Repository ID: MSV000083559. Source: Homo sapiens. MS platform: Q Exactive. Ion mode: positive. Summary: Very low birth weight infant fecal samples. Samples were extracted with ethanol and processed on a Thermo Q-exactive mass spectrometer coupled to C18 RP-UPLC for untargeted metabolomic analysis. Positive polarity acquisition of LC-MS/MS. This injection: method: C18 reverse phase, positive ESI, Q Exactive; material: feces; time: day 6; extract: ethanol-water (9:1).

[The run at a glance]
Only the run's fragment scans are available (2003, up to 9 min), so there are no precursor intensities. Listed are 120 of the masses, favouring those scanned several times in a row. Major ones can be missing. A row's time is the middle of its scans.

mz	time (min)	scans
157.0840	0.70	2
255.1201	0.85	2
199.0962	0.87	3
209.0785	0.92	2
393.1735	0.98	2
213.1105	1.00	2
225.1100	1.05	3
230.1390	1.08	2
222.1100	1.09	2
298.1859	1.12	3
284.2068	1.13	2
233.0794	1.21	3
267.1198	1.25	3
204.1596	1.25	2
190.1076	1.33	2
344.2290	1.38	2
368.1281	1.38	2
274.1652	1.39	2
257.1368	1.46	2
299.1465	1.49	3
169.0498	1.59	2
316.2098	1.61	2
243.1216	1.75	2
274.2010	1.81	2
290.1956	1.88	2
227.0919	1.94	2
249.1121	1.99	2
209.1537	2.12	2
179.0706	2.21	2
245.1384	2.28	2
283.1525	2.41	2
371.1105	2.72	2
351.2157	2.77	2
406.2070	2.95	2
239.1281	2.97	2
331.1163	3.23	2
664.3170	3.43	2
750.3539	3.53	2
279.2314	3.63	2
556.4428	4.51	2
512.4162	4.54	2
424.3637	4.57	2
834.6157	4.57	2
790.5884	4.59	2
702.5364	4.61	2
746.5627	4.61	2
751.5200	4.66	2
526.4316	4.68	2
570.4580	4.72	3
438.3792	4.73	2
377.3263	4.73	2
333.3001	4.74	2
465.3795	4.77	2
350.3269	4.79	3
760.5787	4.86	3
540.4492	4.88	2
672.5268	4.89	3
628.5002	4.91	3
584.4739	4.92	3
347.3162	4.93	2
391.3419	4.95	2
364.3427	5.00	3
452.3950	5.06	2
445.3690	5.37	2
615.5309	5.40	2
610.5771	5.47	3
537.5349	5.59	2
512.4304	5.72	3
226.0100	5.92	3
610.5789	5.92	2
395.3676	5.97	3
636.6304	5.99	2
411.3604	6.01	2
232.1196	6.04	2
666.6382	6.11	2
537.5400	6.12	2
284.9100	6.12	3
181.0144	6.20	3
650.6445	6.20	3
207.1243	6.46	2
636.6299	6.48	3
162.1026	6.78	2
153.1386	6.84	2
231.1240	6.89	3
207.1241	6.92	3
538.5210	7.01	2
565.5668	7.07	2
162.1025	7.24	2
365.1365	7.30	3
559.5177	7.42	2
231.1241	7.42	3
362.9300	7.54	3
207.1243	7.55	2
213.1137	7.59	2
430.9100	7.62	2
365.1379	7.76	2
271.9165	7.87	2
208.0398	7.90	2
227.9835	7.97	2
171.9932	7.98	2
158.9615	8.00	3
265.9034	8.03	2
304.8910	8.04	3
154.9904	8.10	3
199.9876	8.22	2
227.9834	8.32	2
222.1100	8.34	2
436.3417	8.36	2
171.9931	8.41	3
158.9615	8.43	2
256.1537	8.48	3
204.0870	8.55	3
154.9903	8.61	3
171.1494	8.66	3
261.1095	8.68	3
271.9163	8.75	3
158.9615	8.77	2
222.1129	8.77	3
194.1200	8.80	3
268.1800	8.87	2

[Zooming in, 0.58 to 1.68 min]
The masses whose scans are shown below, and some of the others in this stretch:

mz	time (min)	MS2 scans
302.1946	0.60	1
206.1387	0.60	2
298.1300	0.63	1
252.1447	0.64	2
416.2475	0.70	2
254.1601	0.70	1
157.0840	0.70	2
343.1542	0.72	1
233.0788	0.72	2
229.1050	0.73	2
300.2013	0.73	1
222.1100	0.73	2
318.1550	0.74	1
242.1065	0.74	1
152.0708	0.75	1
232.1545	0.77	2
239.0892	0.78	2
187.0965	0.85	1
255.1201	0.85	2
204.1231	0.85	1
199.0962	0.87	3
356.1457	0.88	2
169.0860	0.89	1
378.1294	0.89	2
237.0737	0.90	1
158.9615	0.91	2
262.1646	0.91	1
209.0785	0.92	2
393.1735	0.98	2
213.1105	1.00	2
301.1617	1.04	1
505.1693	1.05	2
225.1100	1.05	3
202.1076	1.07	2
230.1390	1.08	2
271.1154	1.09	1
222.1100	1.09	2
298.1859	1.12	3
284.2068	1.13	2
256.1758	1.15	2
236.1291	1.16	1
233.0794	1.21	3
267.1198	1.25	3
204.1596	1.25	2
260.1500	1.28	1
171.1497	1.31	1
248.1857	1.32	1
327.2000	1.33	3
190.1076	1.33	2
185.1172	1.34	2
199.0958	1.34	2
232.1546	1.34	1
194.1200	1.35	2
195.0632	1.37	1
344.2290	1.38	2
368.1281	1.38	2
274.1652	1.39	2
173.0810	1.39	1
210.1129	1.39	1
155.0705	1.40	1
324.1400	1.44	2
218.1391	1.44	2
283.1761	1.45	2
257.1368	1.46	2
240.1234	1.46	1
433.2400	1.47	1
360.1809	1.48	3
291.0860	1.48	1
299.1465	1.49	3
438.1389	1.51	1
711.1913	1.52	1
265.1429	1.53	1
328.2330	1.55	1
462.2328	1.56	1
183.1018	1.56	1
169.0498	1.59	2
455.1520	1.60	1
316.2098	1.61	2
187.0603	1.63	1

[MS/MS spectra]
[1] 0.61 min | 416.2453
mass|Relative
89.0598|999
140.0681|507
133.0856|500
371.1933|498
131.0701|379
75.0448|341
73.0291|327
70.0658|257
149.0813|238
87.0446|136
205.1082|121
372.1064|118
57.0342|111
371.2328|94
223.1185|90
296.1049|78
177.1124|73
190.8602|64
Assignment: Fragments with one fitting formula: 89.0598 C4H9O2+, 87.0446 C4H7O2+, 75.0448 C3H7O2+, 73.0291 C3H5O2+, 70.0658 C4H8N+, 57.0342 C3H5O+. No confident formula. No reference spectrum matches.

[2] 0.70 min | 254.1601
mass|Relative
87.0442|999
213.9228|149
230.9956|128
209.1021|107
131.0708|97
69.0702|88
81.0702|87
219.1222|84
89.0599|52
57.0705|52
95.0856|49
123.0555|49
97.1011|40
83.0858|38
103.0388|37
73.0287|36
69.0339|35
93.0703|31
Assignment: Ion C10H24NO6+, likely [M+NH4]+ of C10H20O6; structure open.
Peak assignments: 57.0705: C4H9+; 69.0702: C5H9+; 81.0702: C6H9+; 87.0442: C4H7O2+; 89.0599: C4H9O2+; 95.0856: C7H11+; 97.1011: C7H13+; 131.0708: C6H11O3+; 209.1021: C8H17O6+ (C2H7N lost); 219.1222: C10H19O5+ (H2O + NH3 lost)

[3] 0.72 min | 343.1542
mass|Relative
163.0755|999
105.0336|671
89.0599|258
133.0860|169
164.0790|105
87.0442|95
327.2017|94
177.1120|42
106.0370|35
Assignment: Composition C20H23O5+; not identified further. Likely class: Benzene and substituted derivatives.
Peak assignments: 87.0442: C4H7O2+; 105.0336: C7H5O+; 163.0755: C10H11O2+

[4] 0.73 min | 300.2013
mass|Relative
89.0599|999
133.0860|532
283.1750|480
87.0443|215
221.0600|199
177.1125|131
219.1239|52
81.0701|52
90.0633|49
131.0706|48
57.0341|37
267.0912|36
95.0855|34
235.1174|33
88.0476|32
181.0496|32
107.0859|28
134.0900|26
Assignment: C12H26O7, seen as [M+NH4]+; assigned to Hexaethylene glycol, OCCOCCOCCOCCOCCOCCO.
Peak assignments: 81.0701: C6H9+; 87.0443: C4H7O2+; 89.0599: C4H9O2+ (piece *CCOCCO); 131.0706: C6H11O3+; 133.0860: C6H13O3+ (piece *CCOCCOCCO); 219.1239: C10H19O5+; 283.1750: C12H27O7+ (NH3 lost)
Chance of each structure for C12H26O7 [M+NH4]+: Hexaethylene glycol, OCCOCCOCCOCCOCCOCCO (91%); something else (9%)

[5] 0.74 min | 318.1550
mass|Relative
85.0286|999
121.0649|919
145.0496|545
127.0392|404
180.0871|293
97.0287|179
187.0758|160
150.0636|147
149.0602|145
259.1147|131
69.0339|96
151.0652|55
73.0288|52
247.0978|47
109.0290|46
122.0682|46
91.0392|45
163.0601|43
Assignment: Composition C14H24NO7+; not identified further.
Peak assignments: 69.0339: C4H5O+; 73.0288: C3H5O2+; 85.0286: C4H5O2+; 91.0392: C3H7O3+; 97.0287: C5H5O2+; 109.0290: C6H5O2+; 121.0649: C8H9O+; 127.0392: C6H7O3+; 145.0496: C6H9O4+; 149.0602: C9H9O2+; 163.0601: C6H11O5+; 180.0871: C6H14NO5+; 187.0758: C12H11O2+; 247.0978: C14H15O4+

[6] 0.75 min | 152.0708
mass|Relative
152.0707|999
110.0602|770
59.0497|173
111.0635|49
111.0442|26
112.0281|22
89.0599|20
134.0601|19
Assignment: Composition C8H10NO2+; not identified further. Likely class: Phenols.
Peak assignments: 59.0497: C3H7O+ (C5H3NO lost); 110.0602: C6H8NO+ (C2H2O lost); 152.0707: C8H10NO2+ precursor

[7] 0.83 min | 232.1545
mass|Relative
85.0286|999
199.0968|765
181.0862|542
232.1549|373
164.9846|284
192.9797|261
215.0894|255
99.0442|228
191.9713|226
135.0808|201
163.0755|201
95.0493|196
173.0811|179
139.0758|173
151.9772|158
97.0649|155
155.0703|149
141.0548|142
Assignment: acylcarnitine; CAR 4:0; C11H21NO4; [M+H]+.
Peak assignments: 85.0286: C4H5O2+; 95.0493: C6H7O+; 97.0649: C6H9O+; 99.0442: C5H7O2+; 135.0808: C9H11O+; 139.0758: C8H11O2+; 155.0703: C8H11O3+; 173.0811: C8H13O4+ (C3H9N lost); 232.1549: C11H22NO4+ precursor

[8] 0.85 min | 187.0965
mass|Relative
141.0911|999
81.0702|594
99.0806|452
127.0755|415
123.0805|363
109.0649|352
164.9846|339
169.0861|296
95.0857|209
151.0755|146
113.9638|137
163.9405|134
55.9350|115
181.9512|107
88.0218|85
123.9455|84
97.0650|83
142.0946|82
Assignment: Composition C9H15O4+; not identified further.
Peak assignments: 81.0702: C6H9+; 95.0857: C7H11+ (C2H4O4 lost); 97.0650: C6H9O+ (C3H6O3 lost); 99.0806: C6H11O+ (C3H4O3 lost); 109.0649: C7H9O+ (C2H6O3 lost); 123.0805: C8H11O+ (CH2O2 + H2O lost); 127.0755: C7H11O2+ (C2H4O2 lost); 141.0911: C8H13O2+ (CH2O2 lost); 151.0755: C9H11O2+ (2 H2O lost); 169.0861: C9H13O3+ (H2O lost)

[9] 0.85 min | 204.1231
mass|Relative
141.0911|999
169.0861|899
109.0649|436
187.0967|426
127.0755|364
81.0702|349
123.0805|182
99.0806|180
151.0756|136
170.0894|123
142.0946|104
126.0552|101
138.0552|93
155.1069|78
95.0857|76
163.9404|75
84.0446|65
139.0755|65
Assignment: Composition C9H18NO4+; not identified further.
Peak assignments: 81.0702: C6H9+; 95.0857: C7H11+; 99.0806: C6H11O+; 109.0649: C7H9O+; 123.0805: C8H11O+; 127.0755: C7H11O2+ (C2H7NO2 lost); 139.0755: C8H11O2+; 141.0911: C8H13O2+ (CH5NO2 lost); 151.0756: C9H11O2+ (2 H2O + NH3 lost); 169.0861: C9H13O3+ (H2O + NH3 lost); 187.0967: C9H15O4+ (NH3 lost)

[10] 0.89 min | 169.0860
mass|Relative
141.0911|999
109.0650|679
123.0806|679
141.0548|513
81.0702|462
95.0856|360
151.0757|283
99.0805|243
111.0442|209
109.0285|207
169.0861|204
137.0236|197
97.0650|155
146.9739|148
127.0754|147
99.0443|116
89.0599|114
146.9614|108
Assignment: Composition C9H13O3+; not identified further.
Peak assignments: 81.0702: C6H9+ (C3H4O3 lost); 89.0599: C4H9O2+ (C5H4O lost); 95.0856: C7H11+ (C2H2O3 lost); 97.0650: C6H9O+ (C3H4O2 lost); 99.0443: C5H7O2+ (C4H6O lost); 99.0805: C6H11O+ (C3H2O2 lost); 109.0285: C6H5O2+ (C3H8O lost); 109.0650: C7H9O+ (C2H4O2 lost); 111.0442: C6H7O2+ (C3H6O lost); 123.0806: C8H11O+ (CH2O2 lost); 127.0754: C7H11O2+ (C2H2O lost); 141.0548: C7H9O3+ (C2H4 lost); 141.0911: C8H13O2+ (CO lost); 151.0757: C9H11O2+ (H2O lost); 169.0861: C9H13O3+ precursor

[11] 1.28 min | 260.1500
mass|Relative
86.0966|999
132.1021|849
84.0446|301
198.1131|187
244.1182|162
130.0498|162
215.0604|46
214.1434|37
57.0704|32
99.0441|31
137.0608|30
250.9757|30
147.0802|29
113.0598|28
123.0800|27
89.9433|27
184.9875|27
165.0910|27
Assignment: Ion C12H22NO5+, likely [M+H]+ of C12H21NO5; structure open.
Peak assignments: 84.0446: C4H6NO+; 86.0966: C5H12N+; 130.0498: C5H8NO3+; 132.1021: C6H14NO2+; 198.1131: C10H16NO3+ (C2H6O2 lost); 244.1182: C11H18NO5+ (CH4 lost)

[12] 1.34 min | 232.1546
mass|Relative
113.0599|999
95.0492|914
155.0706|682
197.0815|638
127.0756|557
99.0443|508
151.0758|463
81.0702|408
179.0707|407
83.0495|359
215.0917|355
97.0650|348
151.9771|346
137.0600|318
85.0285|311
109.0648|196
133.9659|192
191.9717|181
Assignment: Ion C11H22NO4+, likely [M+NH4]+ of C11H18O4; structure open.
Peak assignments: 81.0702: C6H9+; 83.0495: C5H7O+; 85.0285: C4H5O2+; 95.0492: C6H7O+; 97.0650: C6H9O+; 99.0443: C5H7O2+; 109.0648: C7H9O+; 113.0599: C6H9O2+; 127.0756: C7H11O2+; 137.0600: C8H9O2+; 151.0758: C9H11O2+; 155.0706: C8H11O3+

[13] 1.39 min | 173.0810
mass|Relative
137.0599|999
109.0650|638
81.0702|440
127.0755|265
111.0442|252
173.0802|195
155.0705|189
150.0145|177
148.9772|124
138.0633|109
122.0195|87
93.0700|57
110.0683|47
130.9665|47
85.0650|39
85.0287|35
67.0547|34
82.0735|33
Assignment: Composition C8H13O4+; not identified further.
Peak assignments: 81.0702: C6H9+ (C2H4O4 lost); 93.0700: C7H9+ (CH4O4 lost); 109.0650: C7H9O+ (CH2O2 + H2O lost); 111.0442: C6H7O2+ (C2H6O2 lost); 127.0755: C7H11O2+ (CH2O2 lost); 137.0599: C8H9O2+ (2 H2O lost); 155.0705: C8H11O3+ (H2O lost); 173.0802: C8H13O4+ precursor

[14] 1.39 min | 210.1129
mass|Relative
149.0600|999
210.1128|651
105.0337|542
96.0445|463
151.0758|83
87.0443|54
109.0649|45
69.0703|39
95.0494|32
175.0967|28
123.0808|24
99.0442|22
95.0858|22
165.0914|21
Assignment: Composition C11H16NO3+; not identified further.
Peak assignments: 87.0443: C4H7O2+; 96.0445: C5H6NO+; 105.0337: C7H5O+; 109.0649: C7H9O+; 149.0600: C9H9O2+ (C2H7NO lost); 151.0758: C9H11O2+ (C2H5NO lost); 210.1128: C11H16NO3+ precursor
Chance of each structure for C11H15NO3 [M+H]+: N,N-bis(2-hydroxyethyl)benzamide, O=C(c1ccccc1)N(CCO)CCO (22%); something else (78%)

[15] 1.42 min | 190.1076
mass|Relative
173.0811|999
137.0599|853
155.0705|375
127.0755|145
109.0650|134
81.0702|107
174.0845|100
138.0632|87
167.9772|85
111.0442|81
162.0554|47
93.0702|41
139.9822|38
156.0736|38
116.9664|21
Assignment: Composition C8H16NO4+; not identified further.
Peak assignments: 81.0702: C6H9+; 93.0702: C7H9+; 109.0650: C7H9O+; 111.0442: C6H7O2+; 127.0755: C7H11O2+ (CH5NO2 lost); 137.0599: C8H9O2+ (2 H2O + NH3 lost); 155.0705: C8H11O3+ (H2O + NH3 lost); 173.0811: C8H13O4+ (NH3 lost)

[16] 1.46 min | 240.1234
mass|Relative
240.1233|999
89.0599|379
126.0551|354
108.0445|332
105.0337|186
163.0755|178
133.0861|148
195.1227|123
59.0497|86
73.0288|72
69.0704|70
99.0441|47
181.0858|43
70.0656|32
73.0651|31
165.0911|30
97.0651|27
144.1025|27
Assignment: Ion formula probably C12H18NO4+.
Peak assignments: 59.0497: C3H7O+; 69.0704: C5H9+; 70.0656: C4H8N+; 73.0288: C3H5O2+; 73.0651: C4H9O+; 89.0599: C4H9O2+; 97.0651: C6H9O+; 99.0441: C5H7O2+; 105.0337: C7H5O+; 108.0445: C6H6NO+; 126.0551: C6H8NO2+; 133.0861: C6H13O3+; 144.1025: C7H14NO2+ (C5H4O2 lost); 163.0755: C10H11O2+ (C2H7NO2 lost); 165.0911: C10H13O2+ (C2H5NO2 lost); 181.0858: C10H13O3+ (C2H5NO lost); 240.1233: C12H18NO4+ precursor

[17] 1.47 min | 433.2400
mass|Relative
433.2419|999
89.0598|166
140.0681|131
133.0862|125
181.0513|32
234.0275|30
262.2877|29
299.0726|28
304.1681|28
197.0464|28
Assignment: Fragments with one fitting formula: 133.0862 C6H13O3+, 89.0598 C4H9O2+. No confident formula. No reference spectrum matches.

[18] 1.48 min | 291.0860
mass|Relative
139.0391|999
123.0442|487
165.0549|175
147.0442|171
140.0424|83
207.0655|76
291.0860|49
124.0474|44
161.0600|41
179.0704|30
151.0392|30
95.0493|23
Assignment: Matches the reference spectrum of epicatechin. Formula C15H14O6, ion [M+H]+, structure Oc1cc(O)c2c(c1)OC(c1ccc(O)c(O)c1)C(O)C2. Could also be 3`,4,4`,5,7-Pentahydroxyflavan (Oc1cc(O)c2c(c1)OC(c1ccc(O)c(O)c1)CC2O).
Peak assignments: 95.0493: C6H7O+; 123.0442: C7H7O2+; 139.0391: C7H7O3+; 147.0442: C9H7O2+; 151.0392: C8H7O3+; 161.0600: C10H9O2+; 165.0549: C9H9O3+; 179.0704: C10H11O3+; 207.0655: C11H11O4+ (C4H4O2 lost); 291.0860: C15H15O6+ precursor

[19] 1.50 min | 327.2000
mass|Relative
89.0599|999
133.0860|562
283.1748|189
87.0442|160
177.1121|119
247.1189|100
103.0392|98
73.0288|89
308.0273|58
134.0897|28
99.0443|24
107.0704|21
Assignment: C14H30O8, seen as [M+H]+; assigned to heptaethylene glycol, OCCOCCOCCOCCOCCOCCOCCO. Likely class: Organooxygen compounds.
Peak assignments: 73.0288: C3H5O2+; 87.0442: C4H7O2+; 89.0599: C4H9O2+ (piece *CCOCCO); 103.0392: C4H7O3+; 133.0860: C6H13O3+ (piece *CCOCCOCCO); 177.1121: C8H17O4+ (piece *CCOCCOCCOCCO); 247.1189: C11H19O6+; 283.1748: C12H27O7+ (C2H4O lost)
Chance of each structure for C14H30O8 [M+H]+: heptaethylene glycol, OCCOCCOCCOCCOCCOCCOCCO (96%); something else (4%)

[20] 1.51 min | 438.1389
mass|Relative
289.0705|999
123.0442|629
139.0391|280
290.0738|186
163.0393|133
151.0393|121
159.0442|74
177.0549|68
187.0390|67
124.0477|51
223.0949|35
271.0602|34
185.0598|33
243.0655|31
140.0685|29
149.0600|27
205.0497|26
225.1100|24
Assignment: Ion C20H24NO10+, likely [M+NH4]+ of C20H20O10; structure open.
Peak assignments: 123.0442: C7H7O2+; 139.0391: C7H7O3+; 151.0393: C8H7O3+; 159.0442: C10H7O2+; 163.0393: C9H7O3+; 177.0549: C10H9O3+; 187.0390: C11H7O3+; 289.0705: C15H13O6+

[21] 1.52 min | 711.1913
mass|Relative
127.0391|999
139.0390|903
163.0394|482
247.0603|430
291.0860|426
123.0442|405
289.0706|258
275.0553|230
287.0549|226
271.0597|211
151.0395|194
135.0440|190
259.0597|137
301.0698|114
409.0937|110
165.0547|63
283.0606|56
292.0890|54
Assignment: Ion C35H35O16+, likely [M+H]+ of C35H34O16; structure open.
Peak assignments: 123.0442: C7H7O2+; 127.0391: C6H7O3+; 135.0440: C8H7O2+; 139.0390: C7H7O3+; 151.0395: C8H7O3+; 163.0394: C9H7O3+; 165.0547: C9H9O3+; 247.0603: C13H11O5+; 259.0597: C14H11O5+; 271.0597: C15H11O5+; 275.0553: C14H11O6+; 283.0606: C16H11O5+; 287.0549: C15H11O6+; 289.0706: C15H13O6+; 291.0860: C15H15O6+; 301.0698: C16H13O6+; 409.0937: C22H17O8+
Chance of each structure for C35H34O16 [M+H]+: Oc1cc(O)c2c(c1)OC(c1ccc(O)c(O)c1)C(OC1OCC(O)C(O)C1O)C2c1c(O)cc(O)c2c1OC(c1ccc(O)c(O)c1)C(O)C2 (in silico) (16%); Oc1cc(O)c2c(c1)OC(c1ccc(O)c(O)c1)C(O)C2c1c(OC2OCC(O)C(O)C2O)cc(O)c2c1OC(c1ccc(O)c(O)c1)C(O)C2 (6%); something else (78%)

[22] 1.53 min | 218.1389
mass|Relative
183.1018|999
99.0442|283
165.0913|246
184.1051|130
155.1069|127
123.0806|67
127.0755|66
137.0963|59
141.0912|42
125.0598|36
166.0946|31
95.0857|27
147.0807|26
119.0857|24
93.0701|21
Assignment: Ion C10H20NO4+, likely [M+NH4]+ of C10H16O4; structure open.
Peak assignments: 99.0442: C5H7O2+; 123.0806: C8H11O+; 127.0755: C7H11O2+ (C3H9NO2 lost); 137.0963: C9H13O+; 141.0912: C8H13O2+ (C2H7NO2 lost); 155.1069: C9H15O2+ (CH5NO2 lost); 165.0913: C10H13O2+ (2 H2O + NH3 lost); 183.1018: C10H15O3+ (H2O + NH3 lost)
Chance of each structure for C10H16O4 [M+NH4]+: 6,9-dioxo-decanoic acid, CC(=O)CCC(=O)CCCCC(=O)O (18%); something else (82%)

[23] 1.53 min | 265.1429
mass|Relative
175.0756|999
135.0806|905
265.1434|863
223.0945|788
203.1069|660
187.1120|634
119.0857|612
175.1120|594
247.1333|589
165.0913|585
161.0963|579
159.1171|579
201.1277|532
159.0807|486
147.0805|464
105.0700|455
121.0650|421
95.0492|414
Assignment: Composition C15H21O4+; not identified further.
Peak assignments: 95.0492: C6H7O+; 105.0700: C8H9+; 119.0857: C9H11+; 121.0650: C8H9O+; 135.0806: C9H11O+; 147.0805: C10H11O+; 159.0807: C11H11O+; 159.1171: C12H15+; 161.0963: C11H13O+; 165.0913: C10H13O2+; 175.0756: C11H11O2+ (C4H10O2 lost); 175.1120: C12H15O+ (C3H6O3 lost); 187.1120: C13H15O+ (C2H6O3 lost); 201.1277: C14H17O+ (CH2O2 + H2O lost); 203.1069: C13H15O2+ (C2H6O2 lost); 247.1333: C15H19O3+ (H2O lost); 265.1434: C15H21O4+ precursor

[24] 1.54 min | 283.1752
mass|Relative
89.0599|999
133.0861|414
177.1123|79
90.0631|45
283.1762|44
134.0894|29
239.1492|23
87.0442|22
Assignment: Putatively Hexaethylene glycol (C12H26O7, [M+H]+): OCCOCCOCCOCCOCCOCCO. Compound class: Organic oxygen compounds / Organooxygen compounds.
Peak assignments: 87.0442: C4H7O2+; 89.0599: C4H9O2+ (piece *CCOCCO); 133.0861: C6H13O3+ (piece *CCOCCOCCO); 177.1123: C8H17O4+ (piece *CCOCCOCCOCCO); 239.1492: C10H23O6+ (C2H4O lost); 283.1762: C12H27O7+ precursor

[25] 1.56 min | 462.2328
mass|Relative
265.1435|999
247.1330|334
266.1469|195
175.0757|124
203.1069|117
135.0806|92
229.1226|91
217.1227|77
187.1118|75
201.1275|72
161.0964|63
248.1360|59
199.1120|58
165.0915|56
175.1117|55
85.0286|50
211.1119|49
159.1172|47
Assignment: Ion C21H36NO10+, likely [M+NH4]+ of C21H32O10; structure open.
Peak assignments: 85.0286: C4H5O2+; 135.0806: C9H11O+; 159.1172: C12H15+; 161.0964: C11H13O+; 165.0915: C10H13O2+; 175.0757: C11H11O2+; 175.1117: C12H15O+; 187.1118: C13H15O+; 199.1120: C14H15O+; 201.1275: C14H17O+; 203.1069: C13H15O2+; 211.1119: C15H15O+; 217.1227: C14H17O2+; 229.1226: C15H17O2+; 247.1330: C15H19O3+; 265.1435: C15H21O4+
Chance of each structure for C21H32O10 [M+NH4]+: dihydrophaseic acid 4-O-glucoside, CC(C=CC1(O)C2(C)COC1(C)CC(OC1OC(CO)C(O)C(O)C1O)C2)=CC(=O)O (28%); CC1C2(OC3OC(CO)C(O)C(O)C3O)CC34CC(=O)OC3(CC(O)C4C)C1(C)CO2 (5%); something else (67%)

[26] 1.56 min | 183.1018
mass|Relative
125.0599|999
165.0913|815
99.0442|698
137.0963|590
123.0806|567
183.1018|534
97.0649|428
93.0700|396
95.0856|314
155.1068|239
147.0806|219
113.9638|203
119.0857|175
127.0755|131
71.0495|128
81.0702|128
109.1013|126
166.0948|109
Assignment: Composition C10H15O3+; not identified further.
Peak assignments: 71.0495: C4H7O+; 81.0702: C6H9+; 93.0700: C7H9+ (C3H6O3 lost); 95.0856: C7H11+ (C3H4O3 lost); 97.0649: C6H9O+ (C4H6O2 lost); 99.0442: C5H7O2+ (C5H8O lost); 109.1013: C8H13+ (C2H2O3 lost); 119.0857: C9H11+ (CH2O2 + H2O lost); 123.0806: C8H11O+ (C2H4O2 lost); 125.0599: C7H9O2+ (C3H6O lost); 127.0755: C7H11O2+ (C3H4O lost); 137.0963: C9H13O+ (CH2O2 lost); 147.0806: C10H11O+ (2 H2O lost); 155.1068: C9H15O2+ (CO lost); 165.0913: C10H13O2+ (H2O lost); 183.1018: C10H15O3+ precursor

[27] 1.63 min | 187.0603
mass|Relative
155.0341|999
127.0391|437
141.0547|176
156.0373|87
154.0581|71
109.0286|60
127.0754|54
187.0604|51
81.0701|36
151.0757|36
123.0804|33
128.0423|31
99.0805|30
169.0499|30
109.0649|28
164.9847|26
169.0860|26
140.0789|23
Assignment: Ion C8H11O5+, likely [M+H]+ of C8H10O5; structure open.
Peak assignments: 109.0286: C6H5O2+ (C2H6O3 lost); 127.0391: C6H7O3+ (C2H4O2 lost); 141.0547: C7H9O3+ (CH2O2 lost); 155.0341: C7H7O4+ (CH4O lost); 187.0604: C8H11O5+ precursor
Chance of each structure for C8H10O5 [M+H]+: 5,6-dimethoxybenzene-1,2,4-triol, COc1c(O)cc(O)c(O)c1OC (8%); 3,6-dimethoxybenzene-1,2,4-triol, COc1cc(O)c(OC)c(O)c1O (in silico) (7%); 2,4-dimethoxybenzene-1,3,5-triol, COc1c(O)cc(O)c(OC)c1O (4%); 4R-Talactone B, COC(=O)CC1=C(O)C(=O)OC1C (4%); something else (77%)

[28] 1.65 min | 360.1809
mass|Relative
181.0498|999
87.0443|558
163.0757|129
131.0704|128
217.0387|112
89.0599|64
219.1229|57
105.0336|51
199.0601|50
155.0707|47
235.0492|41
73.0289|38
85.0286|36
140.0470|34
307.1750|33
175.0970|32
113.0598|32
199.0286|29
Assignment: Composition C20H26NO5+; not identified further.
Peak assignments: 87.0443: C4H7O2+; 105.0336: C7H5O+; 131.0704: C6H11O3+; 155.0707: C8H11O3+; 163.0757: C10H11O2+; 181.0498: C9H9O4+; 199.0601: C9H11O5+; 219.1229: C10H19O5+

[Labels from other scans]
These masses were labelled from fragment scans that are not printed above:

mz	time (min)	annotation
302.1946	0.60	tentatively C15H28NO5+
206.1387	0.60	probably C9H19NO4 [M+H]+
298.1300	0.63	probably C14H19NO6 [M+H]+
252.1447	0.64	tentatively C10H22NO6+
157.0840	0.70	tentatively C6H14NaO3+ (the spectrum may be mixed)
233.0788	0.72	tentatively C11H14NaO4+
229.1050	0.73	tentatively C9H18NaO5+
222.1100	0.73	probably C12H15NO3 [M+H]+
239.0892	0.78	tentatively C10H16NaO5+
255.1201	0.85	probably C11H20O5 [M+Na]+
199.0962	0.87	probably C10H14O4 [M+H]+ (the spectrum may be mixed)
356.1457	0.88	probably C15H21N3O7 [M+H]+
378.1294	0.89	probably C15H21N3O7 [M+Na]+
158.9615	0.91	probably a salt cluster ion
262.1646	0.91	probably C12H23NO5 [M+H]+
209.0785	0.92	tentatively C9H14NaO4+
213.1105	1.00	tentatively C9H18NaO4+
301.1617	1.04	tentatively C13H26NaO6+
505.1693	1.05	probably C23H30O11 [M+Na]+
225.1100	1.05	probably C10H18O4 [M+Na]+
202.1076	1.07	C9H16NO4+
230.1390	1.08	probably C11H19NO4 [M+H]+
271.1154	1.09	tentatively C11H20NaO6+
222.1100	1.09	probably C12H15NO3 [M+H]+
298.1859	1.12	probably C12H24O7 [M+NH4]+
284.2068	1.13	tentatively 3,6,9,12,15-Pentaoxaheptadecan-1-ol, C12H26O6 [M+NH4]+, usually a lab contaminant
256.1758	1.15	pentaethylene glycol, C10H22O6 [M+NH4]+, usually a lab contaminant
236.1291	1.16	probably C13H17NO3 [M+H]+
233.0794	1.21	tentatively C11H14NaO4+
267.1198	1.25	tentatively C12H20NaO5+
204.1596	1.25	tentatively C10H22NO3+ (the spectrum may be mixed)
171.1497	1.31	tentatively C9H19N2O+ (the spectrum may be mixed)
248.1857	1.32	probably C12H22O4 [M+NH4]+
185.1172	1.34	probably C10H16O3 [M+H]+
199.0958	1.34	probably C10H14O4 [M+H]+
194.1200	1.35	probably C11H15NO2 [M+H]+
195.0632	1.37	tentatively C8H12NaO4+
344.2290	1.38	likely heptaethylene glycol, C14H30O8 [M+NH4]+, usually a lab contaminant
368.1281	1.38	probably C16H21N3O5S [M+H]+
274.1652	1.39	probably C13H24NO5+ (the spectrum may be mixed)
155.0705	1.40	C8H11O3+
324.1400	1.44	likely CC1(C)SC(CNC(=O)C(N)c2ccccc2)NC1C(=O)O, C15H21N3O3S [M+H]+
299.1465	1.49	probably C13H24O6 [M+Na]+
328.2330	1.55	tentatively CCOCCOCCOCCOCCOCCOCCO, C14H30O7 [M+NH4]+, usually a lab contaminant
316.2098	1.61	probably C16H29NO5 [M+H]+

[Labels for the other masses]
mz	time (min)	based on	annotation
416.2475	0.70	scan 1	not assigned
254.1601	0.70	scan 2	probably C10H20O6 [M+NH4]+
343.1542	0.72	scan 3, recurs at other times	C20H23O5+ (perhaps background, or a peak's tail)
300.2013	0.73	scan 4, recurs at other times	Hexaethylene glycol, C12H26O7 [M+NH4]+, usually a lab contaminant (perhaps background, or a peak's tail)
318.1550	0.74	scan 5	C14H24NO7+
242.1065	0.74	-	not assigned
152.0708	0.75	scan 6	C8H10NO2+
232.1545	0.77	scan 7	CAR 4:0, C11H21NO4 [M+H]+
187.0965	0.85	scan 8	C9H15O4+
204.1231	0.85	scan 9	C9H18NO4+
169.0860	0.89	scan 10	C9H13O3+
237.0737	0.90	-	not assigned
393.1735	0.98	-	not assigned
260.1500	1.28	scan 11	probably C12H21NO5 [M+H]+
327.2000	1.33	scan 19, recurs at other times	heptaethylene glycol, C14H30O8 [M+H]+, usually a lab contaminant (perhaps background, or a peak's tail)
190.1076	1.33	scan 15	C8H16NO4+
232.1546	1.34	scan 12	probably C11H18O4 [M+NH4]+
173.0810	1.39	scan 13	C8H13O4+
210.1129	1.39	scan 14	C11H16NO3+
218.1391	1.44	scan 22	probably C10H16O4 [M+NH4]+
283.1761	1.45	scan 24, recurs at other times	putatively Hexaethylene glycol, C12H26O7 [M+H]+, usually a lab contaminant (perhaps background, or a peak's tail)
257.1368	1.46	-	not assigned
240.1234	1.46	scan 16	tentatively C12H18NO4+
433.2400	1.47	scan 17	not assigned
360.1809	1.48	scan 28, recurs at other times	C20H26NO5+ (perhaps background, or a peak's tail)
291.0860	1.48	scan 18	putatively epicatechin or an isomer, C15H14O6 [M+H]+
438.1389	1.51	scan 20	probably C20H20O10 [M+NH4]+
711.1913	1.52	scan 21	probably C35H34O16 [M+H]+
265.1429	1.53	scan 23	C15H21O4+
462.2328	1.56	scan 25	probably C21H32O10 [M+NH4]+
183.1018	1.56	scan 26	C10H15O3+
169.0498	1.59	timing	probably [M+H-H2O]+ of the molecule that gives 187.0603 (C8H10O5)
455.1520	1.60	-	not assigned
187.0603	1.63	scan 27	probably C8H10O5 [M+H]+

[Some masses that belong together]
- At 1.63 min, 2 masses probably come from one molecule, C8H10O5: 187.0603 [M+H]+ and 169.0498 [M+H-H2O]+.